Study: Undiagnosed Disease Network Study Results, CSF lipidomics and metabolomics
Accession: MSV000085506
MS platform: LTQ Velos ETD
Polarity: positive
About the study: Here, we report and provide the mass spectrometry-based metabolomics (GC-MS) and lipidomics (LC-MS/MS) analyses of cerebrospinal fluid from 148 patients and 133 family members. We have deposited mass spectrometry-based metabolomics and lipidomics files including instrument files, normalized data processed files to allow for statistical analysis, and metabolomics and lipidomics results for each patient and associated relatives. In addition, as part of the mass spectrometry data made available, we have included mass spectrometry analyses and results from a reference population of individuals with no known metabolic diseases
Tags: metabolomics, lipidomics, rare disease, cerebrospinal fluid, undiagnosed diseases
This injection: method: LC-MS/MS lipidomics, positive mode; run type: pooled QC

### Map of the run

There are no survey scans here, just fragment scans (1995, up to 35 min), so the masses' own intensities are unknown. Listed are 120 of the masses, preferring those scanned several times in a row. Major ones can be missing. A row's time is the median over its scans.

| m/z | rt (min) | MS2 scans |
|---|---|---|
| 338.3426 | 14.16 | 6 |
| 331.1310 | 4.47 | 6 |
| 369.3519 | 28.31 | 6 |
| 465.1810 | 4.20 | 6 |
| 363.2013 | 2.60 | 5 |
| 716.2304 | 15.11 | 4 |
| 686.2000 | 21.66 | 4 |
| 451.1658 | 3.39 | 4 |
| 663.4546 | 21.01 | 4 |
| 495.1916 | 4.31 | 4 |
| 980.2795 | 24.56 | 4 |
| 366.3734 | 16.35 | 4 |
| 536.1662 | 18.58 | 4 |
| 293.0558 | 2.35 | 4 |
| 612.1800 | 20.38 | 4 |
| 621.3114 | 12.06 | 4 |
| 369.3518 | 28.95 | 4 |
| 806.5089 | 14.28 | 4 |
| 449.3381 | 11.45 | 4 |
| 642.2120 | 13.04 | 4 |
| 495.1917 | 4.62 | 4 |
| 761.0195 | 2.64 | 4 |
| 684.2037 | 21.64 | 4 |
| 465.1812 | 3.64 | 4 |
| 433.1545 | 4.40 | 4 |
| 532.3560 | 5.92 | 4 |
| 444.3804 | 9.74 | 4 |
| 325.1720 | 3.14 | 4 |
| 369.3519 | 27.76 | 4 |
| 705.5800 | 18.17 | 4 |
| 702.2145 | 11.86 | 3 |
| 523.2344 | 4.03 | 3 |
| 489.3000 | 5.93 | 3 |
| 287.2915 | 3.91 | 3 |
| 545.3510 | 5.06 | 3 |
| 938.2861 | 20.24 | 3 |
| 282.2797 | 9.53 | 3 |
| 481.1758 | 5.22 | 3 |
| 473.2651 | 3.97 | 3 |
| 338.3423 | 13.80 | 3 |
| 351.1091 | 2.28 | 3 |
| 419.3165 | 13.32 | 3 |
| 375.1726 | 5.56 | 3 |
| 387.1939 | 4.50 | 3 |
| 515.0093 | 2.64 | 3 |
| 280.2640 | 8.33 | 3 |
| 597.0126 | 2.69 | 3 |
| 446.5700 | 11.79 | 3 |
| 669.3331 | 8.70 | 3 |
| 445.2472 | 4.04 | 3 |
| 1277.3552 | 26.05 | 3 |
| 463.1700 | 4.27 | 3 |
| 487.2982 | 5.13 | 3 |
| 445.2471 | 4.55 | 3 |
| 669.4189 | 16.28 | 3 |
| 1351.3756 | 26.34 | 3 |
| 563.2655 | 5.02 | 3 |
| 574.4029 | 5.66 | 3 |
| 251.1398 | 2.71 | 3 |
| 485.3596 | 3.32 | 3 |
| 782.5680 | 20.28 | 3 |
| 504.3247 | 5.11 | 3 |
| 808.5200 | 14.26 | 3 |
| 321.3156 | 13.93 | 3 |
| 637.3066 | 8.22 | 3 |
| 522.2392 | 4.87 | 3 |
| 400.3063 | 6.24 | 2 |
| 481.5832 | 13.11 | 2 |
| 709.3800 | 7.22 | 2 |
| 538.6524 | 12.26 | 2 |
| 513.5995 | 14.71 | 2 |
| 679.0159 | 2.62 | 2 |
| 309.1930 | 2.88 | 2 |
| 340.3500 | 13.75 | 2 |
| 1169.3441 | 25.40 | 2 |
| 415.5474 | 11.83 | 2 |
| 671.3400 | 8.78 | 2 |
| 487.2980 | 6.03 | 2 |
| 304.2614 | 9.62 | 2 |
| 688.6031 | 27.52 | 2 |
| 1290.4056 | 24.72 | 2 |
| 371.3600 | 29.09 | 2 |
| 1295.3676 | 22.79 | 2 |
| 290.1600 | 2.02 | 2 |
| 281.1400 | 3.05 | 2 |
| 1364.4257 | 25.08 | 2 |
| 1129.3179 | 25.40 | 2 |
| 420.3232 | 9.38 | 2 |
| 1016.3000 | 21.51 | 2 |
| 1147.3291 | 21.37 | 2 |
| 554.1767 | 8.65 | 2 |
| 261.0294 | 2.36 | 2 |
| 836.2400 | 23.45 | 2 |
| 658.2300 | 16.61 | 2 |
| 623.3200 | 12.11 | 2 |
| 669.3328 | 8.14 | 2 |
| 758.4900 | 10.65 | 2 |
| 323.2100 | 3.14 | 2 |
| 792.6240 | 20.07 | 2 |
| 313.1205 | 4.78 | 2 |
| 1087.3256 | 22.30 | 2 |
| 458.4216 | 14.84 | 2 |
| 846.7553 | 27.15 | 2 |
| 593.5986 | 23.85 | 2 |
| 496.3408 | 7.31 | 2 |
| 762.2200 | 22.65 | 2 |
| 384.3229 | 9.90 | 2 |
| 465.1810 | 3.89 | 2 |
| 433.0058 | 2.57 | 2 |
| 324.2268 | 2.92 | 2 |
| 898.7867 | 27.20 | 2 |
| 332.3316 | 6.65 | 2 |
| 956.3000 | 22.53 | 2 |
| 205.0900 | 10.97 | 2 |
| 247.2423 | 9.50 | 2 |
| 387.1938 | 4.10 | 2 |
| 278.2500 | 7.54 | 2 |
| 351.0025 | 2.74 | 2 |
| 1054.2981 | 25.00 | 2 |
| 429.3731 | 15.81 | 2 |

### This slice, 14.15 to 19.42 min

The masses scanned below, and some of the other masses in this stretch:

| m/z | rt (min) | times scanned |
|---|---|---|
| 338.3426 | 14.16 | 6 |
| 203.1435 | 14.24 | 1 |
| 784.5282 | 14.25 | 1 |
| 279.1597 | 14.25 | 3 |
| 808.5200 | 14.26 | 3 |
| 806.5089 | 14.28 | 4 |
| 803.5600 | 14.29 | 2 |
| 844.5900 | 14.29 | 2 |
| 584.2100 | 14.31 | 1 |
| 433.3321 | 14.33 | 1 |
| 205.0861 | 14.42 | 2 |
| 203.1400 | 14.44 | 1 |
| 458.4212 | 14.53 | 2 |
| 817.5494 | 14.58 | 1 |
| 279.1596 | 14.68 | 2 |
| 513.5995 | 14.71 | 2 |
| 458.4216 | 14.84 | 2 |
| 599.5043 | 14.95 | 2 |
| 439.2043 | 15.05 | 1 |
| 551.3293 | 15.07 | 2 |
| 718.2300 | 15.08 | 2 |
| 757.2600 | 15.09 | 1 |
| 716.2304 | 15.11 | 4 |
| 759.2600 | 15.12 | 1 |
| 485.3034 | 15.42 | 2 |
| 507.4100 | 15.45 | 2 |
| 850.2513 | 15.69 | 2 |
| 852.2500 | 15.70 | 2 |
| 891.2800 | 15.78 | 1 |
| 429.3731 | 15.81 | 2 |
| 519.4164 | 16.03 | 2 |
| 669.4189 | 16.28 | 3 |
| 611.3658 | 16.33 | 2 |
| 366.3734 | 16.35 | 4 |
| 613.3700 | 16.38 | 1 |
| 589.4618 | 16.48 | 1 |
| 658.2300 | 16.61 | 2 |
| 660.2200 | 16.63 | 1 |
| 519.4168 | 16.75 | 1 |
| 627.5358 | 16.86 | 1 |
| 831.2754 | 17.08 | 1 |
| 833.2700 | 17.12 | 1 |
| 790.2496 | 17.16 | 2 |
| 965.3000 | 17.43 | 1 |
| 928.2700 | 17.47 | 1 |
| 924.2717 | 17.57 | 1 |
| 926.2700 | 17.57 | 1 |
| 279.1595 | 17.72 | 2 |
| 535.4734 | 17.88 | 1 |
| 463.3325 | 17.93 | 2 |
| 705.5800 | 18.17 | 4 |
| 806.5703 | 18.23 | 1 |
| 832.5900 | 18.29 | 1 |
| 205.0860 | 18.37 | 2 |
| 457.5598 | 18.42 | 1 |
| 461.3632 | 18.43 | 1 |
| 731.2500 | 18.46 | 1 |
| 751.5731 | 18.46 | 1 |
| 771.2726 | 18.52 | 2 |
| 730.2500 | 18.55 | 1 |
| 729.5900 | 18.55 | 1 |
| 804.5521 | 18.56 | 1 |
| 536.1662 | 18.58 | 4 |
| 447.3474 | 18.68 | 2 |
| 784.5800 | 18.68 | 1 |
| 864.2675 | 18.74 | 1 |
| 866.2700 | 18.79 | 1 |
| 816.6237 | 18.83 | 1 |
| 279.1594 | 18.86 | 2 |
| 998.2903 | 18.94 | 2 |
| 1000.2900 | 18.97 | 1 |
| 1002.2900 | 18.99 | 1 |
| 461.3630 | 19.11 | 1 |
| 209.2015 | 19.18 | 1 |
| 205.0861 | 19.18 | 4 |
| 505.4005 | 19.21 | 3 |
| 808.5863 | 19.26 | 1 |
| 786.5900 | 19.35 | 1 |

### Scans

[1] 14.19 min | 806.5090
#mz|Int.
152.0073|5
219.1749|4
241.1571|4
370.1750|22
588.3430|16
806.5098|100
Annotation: Tentatively CC(C)Cc1cc(Cn2c(=O)n(Cc3cc(CC(C)C)c(O)c(C(C)(C)C)c3)c(=O)n(Cc3cc(CC(C)C)c(O)c(C(C)(C)C)c3)c2=O)cc(C(C)(C)C)c1O or a related isomer (C48H69N3O6, [M+Na]+).
Assigned peaks: m/z 152.0073 C3H3N3NaO3+; m/z 219.1749 C15H23O+; m/z 241.1571 C15H22NaO+; m/z 370.1750 C18H25N3NaO4+; m/z 806.5098 C48H69N3NaO6+ (precursor)

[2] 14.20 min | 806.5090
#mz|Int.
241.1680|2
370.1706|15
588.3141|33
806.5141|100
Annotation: Best ion formula, uncertain: C48H69N3NaO6+. A better scan would help confirm this.

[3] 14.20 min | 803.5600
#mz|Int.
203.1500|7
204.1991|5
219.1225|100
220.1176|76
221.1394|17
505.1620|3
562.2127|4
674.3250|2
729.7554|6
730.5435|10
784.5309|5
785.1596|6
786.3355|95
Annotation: Best ion formula, uncertain: C48H73N4O6+. The selected precursor is its M+2 isotope peak.

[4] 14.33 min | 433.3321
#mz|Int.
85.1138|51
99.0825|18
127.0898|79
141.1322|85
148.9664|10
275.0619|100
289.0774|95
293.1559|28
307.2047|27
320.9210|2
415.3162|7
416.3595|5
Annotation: Best ion formula, uncertain: C27H45O4+. A better scan would help confirm this. Much of the strong signal is not assigned to this ion.

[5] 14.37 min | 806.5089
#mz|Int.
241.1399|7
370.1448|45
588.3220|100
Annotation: C48H69N3NaO6+; most likely C48H69N3O6 as [M+Na]+. No structure assigned. A better scan would help confirm this.
Assigned peaks: m/z 241.1399 C8H21N2O6+; m/z 370.1448 C24H20NO3+; m/z 588.3220 C36H43N3NaO3+

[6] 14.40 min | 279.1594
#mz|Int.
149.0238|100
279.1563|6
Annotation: C16H23O4+; most likely C16H22O4 as [M+H]+. No structure assigned.
Ranked candidates for C16H22O4 [M+H]+: Octyl hydrogen phthalate, CCCCCCCCOC(=O)c1ccccc1C(=O)O: 0.28; Dibutyl phthalate, CCCCOC(=O)c1ccccc1C(=O)OCCCC: 0.07; Diisobutyl phthalate, CC(C)COC(=O)c1ccccc1C(=O)OCC(C)C: 0.06; something else: 0.59
Assigned peaks: m/z 149.0238 C8H5O3+

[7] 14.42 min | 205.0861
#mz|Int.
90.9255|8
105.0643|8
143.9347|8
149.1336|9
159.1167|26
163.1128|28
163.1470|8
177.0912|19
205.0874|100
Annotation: Best ion formula, uncertain: C12H13O3+. A better scan would help confirm this.

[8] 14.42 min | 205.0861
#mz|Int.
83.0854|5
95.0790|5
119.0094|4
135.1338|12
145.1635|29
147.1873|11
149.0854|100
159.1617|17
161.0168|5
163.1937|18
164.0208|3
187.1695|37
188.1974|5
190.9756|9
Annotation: Best ion formula, uncertain: C12H13O3+. A better scan would help confirm this. Much of the strong signal is not assigned to this ion.

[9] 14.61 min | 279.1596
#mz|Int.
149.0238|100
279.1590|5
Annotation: C16H23O4+; most likely C16H22O4 as [M+H]+. No structure assigned. Class: Benzene and substituted derivatives.
Assigned peaks: m/z 149.0238 C8H5O3+; m/z 279.1590 C16H23O4+ (precursor)

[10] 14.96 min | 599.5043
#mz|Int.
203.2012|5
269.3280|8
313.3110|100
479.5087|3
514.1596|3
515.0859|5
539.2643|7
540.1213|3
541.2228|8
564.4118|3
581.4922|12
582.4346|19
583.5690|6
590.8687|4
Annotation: Best ion formula, uncertain: C39H67O4+.
Assigned peaks: m/z 203.2012 C12H27O2+; m/z 313.3110 C20H41O2+; m/z 581.4922 C39H65O3+ (loss of H2O)

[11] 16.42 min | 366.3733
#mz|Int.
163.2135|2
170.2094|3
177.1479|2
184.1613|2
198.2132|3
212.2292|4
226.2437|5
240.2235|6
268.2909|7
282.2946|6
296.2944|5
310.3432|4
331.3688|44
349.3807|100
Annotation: Best ion formula, uncertain: C24H48NO+. A better scan would help confirm this. Much of the strong signal is not assigned to this ion.

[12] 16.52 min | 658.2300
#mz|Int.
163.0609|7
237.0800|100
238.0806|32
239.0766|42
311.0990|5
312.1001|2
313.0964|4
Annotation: Formula candidates: C37H40NO6S2+ 0.38.

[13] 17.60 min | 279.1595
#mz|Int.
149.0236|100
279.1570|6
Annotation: C16H23O4+; most likely C16H22O4 as [M+H]+. No structure assigned.
Ranked candidates for C16H22O4 [M+H]+: Dibutyl phthalate, CCCCOC(=O)c1ccccc1C(=O)OCCCC: 0.35; Diisobutyl phthalate, CC(C)COC(=O)c1ccccc1C(=O)OCC(C)C: 0.07; Octyl hydrogen phthalate, CCCCCCCCOC(=O)c1ccccc1C(=O)O: 0.07; something else: 0.51
Assigned peaks: m/z 149.0236 C8H5O3+; m/z 279.1570 C16H23O4+ (precursor)

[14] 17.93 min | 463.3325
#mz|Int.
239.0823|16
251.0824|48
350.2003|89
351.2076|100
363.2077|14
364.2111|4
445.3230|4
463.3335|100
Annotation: Tentatively 1,4-bis(octylamino)anthracene-9,10-dione, CCCCCCCCNc1ccc(NCCCCCCCC)c2c1C(=O)c1ccccc1C2=O or a related isomer (C30H42N2O2, [M+H]+).
Ranked candidates for C30H42N2O2 [M+H]+: 1,4-bis(octylamino)anthracene-9,10-dione, CCCCCCCCNc1ccc(NCCCCCCCC)c2c1C(=O)c1ccccc1C2=O: 0.26; 1,4-bis(2-ethylhexylamino)anthracene-9,10-dione, CCCCC(CC)CNc1ccc(NCC(CC)CCCC)c2c1C(=O)c1ccccc1C2=O: 0.26; something else: 0.48
Assigned peaks: m/z 239.0823 C14H11N2O2+; m/z 251.0824 C15H11N2O2+; m/z 350.2003 C22H26N2O2+•; m/z 351.2076 C22H27N2O2+; m/z 363.2077 C23H27N2O2+; m/z 445.3230 C30H41N2O+ (loss of H2O); m/z 463.3335 C30H43N2O2+ (precursor)

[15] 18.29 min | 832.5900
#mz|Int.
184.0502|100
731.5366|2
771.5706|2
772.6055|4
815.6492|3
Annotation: Best ion formula, uncertain: C48H83NO8P+. A better scan would help confirm this.

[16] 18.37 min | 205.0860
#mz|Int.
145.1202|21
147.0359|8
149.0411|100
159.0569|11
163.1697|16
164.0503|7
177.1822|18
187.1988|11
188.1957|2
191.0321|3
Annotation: Best ion formula, uncertain: C12H13O3+. A better scan would help confirm this. Much of the strong signal is not assigned to this ion.

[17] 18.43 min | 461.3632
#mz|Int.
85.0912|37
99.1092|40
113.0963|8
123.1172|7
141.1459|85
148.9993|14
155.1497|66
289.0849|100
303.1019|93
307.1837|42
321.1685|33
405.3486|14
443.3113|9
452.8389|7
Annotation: Best ion formula, uncertain: C29H49O4+. A better scan would help confirm this. Much of the strong signal is not assigned to this ion.

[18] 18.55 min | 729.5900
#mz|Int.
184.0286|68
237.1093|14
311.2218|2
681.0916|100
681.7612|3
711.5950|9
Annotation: Best ion formula, uncertain: C41H82N2O6P+. Much of the strong signal is not assigned to this ion.

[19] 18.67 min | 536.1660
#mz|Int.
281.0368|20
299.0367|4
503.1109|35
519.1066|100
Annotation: Reads as siloxane background ion. A better scan would help confirm this.

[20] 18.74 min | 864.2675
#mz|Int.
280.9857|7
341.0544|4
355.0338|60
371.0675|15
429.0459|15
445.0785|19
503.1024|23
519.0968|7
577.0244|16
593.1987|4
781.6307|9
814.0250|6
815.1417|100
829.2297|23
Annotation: Reads as siloxane background ion. A better scan would help confirm this.

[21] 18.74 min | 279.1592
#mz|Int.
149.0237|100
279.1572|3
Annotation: C16H23O4+; most likely C16H22O4 as [M+H]+. No structure assigned.
Assigned peaks: m/z 149.0237 C8H5O3+; m/z 279.1572 C16H23O4+ (precursor)

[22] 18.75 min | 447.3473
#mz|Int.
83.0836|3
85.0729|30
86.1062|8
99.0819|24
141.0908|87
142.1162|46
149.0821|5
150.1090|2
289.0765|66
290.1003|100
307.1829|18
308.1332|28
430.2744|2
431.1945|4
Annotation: Best ion formula, uncertain: C28H47O4+. Much of the strong signal is not assigned to this ion.

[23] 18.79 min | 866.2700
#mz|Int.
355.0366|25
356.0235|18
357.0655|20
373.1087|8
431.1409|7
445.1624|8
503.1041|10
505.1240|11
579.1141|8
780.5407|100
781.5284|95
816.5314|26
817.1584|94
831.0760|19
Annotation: Reads as siloxane background ion. A better scan would help confirm this.

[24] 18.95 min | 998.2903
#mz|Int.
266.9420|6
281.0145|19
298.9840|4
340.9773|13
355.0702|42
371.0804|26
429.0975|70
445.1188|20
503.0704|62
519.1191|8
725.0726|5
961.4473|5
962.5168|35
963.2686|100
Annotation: Reads as siloxane background ion. A better scan would help confirm this.

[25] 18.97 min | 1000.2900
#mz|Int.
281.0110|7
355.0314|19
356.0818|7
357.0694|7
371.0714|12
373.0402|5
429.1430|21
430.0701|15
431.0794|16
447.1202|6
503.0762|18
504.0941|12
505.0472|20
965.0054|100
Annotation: Reads as siloxane background ion. A better scan would help confirm this.

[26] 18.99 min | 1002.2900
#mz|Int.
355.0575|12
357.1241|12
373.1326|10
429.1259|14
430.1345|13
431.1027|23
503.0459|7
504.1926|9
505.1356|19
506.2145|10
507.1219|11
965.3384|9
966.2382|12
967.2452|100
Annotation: Reads as siloxane background ion. A better scan would help confirm this.

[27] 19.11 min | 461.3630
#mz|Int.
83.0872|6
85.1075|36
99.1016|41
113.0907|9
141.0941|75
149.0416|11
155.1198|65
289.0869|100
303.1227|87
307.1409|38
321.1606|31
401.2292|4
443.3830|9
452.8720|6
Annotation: Best ion formula, uncertain: C29H49O4+. A better scan would help confirm this. Much of the strong signal is not assigned to this ion.

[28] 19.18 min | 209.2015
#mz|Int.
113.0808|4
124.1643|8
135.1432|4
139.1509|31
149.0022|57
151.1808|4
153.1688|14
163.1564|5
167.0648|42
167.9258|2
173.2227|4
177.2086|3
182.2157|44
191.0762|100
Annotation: Composition C13H25N2+; not identified further. A better scan would help confirm this. Much of the strong signal is not assigned to this ion.

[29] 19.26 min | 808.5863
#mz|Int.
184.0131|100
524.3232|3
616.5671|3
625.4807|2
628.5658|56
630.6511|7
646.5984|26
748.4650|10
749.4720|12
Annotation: Tentatively the lipid PC 38:5 (C46H82NO8P, [M+H]+). A better scan would help confirm this.
Assigned peaks: m/z 628.5658 C41H74NO3+

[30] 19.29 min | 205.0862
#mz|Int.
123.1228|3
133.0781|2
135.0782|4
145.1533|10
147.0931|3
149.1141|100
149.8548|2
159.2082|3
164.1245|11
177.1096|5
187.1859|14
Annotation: Best ion formula, uncertain: C12H13O3+. A better scan would help confirm this. Much of the strong signal is not assigned to this ion.

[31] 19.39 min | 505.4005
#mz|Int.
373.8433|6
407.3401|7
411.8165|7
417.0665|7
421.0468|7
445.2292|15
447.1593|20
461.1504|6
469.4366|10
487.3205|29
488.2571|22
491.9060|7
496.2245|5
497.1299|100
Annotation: Best ion formula, uncertain: C30H53N2O4+. A better scan would help confirm this. Much of the strong signal is not assigned to this ion.

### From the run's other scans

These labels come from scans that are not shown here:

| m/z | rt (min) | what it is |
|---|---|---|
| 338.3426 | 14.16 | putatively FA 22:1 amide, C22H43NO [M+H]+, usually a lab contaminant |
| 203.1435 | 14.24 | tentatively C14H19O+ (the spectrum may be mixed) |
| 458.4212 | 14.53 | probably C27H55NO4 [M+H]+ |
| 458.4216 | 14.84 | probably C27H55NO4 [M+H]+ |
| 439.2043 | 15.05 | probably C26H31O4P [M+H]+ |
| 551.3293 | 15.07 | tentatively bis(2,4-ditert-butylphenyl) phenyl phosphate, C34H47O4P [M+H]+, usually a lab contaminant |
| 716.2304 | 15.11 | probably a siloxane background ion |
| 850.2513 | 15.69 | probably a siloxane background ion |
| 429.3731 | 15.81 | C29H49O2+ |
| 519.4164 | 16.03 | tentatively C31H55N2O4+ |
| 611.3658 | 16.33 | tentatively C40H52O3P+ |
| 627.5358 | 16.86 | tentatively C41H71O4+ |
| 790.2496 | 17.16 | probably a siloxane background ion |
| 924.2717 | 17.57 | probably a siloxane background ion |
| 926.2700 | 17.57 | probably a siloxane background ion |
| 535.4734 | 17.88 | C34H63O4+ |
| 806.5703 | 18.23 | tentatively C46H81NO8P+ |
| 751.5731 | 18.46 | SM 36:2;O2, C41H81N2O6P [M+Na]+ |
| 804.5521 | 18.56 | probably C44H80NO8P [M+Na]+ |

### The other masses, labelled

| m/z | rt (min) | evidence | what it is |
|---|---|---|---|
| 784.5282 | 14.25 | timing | probably [M+H]+ of the molecule that gives 806.5089 (C48H69N3O6), usually a lab contaminant |
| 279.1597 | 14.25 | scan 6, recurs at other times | probably C16H22O4 [M+H]+ (perhaps background, or a peak's tail) |
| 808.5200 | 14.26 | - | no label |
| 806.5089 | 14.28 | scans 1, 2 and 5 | tentatively CC(C)Cc1cc(Cn2c(=O)n(Cc3cc(CC(C)C)c(O)c(C(C)(C)C)c3)c(=O)n(Cc3cc(CC(C)C)c(O)c(C(C)(C)C)c3)c2=O)cc(C(C)(C)C)c1O or an isomer, C48H69N3O6 [M+Na]+, usually a lab contaminant |
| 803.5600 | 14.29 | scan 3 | perhaps an isotope peak of C48H73N4O6+ |
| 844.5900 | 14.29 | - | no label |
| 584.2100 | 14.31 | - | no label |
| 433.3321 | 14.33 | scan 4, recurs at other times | tentatively C27H45O4+ (the spectrum may be mixed) (perhaps background, or a peak's tail) |
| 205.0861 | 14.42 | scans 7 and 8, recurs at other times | tentatively C12H13O3+ (perhaps background, or a peak's tail) |
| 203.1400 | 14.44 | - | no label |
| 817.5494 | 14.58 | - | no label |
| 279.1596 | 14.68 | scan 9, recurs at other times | probably C16H22O4 [M+H]+ (perhaps background, or a peak's tail) |
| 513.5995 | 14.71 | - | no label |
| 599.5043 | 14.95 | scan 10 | tentatively C39H67O4+ |
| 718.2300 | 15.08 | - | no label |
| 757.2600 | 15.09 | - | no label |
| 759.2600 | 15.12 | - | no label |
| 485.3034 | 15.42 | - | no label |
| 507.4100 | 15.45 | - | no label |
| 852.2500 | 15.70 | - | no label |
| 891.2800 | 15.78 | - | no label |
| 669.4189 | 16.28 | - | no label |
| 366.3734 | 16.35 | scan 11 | tentatively C24H48NO+ (the spectrum may be mixed) |
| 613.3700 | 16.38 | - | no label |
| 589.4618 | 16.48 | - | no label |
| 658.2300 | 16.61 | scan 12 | no label |
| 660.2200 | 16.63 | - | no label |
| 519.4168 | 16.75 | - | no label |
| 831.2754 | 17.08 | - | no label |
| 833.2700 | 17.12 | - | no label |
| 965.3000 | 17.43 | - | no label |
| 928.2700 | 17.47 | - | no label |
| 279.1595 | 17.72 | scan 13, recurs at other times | probably C16H22O4 [M+H]+ (perhaps background, or a peak's tail) |
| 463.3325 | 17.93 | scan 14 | tentatively 1,4-bis(octylamino)anthracene-9,10-dione or an isomer, C30H42N2O2 [M+H]+, usually a lab contaminant |
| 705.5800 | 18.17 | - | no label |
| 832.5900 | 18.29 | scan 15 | tentatively C48H83NO8P+ |
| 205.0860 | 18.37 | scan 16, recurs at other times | tentatively C12H13O3+ (the spectrum may be mixed) (perhaps background, or a peak's tail) |
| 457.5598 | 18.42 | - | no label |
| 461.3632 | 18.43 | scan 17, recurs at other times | tentatively C29H49O4+ (the spectrum may be mixed) (perhaps background, or a peak's tail) |
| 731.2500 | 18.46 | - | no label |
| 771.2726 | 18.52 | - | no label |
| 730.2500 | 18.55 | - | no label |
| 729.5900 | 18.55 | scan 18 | tentatively C41H82N2O6P+ (the spectrum may be mixed) |
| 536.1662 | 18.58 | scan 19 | probably a siloxane background ion |
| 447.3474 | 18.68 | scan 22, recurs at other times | tentatively C28H47O4+ (the spectrum may be mixed) (perhaps background, or a peak's tail) |
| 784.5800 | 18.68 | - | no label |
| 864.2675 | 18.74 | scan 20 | probably a siloxane background ion |
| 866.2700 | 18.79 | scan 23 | probably a siloxane background ion |
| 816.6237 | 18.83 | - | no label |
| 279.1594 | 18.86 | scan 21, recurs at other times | probably C16H22O4 [M+H]+ (perhaps background, or a peak's tail) |
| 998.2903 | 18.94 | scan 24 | probably a siloxane background ion |
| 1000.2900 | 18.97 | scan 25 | probably a siloxane background ion |
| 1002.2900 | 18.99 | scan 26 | probably a siloxane background ion |
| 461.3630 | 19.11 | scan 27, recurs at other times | tentatively C29H49O4+ (the spectrum may be mixed) (perhaps background, or a peak's tail) |
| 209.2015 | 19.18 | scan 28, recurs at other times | probably C13H25N2+ (the spectrum may be mixed) (perhaps background, or a peak's tail) |
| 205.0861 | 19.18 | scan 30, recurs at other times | tentatively C12H13O3+ (the spectrum may be mixed) (perhaps background, or a peak's tail) |
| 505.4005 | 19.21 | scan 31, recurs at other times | tentatively C30H53N2O4+ (the spectrum may be mixed) (perhaps background, or a peak's tail) |
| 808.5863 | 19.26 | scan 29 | tentatively PC 38:5, C46H82NO8P [M+H]+ |
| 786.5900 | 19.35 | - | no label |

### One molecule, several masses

- At 14.28 min, 2 masses probably come from one molecule, tentatively CC(C)Cc1cc(Cn2c(=O)n(Cc3cc(CC(C)C)c(O)c(C(C)(C)C)c3)c(=O)n(Cc3cc(CC(C)C)c(O)c(C(C)(C)C)c3)c2=O)cc(C(C)(C)C)c1O or an isomer (C48H69N3O6), usually a lab contaminant: 806.5089 [M+Na]+ and 784.5282 [M+H]+.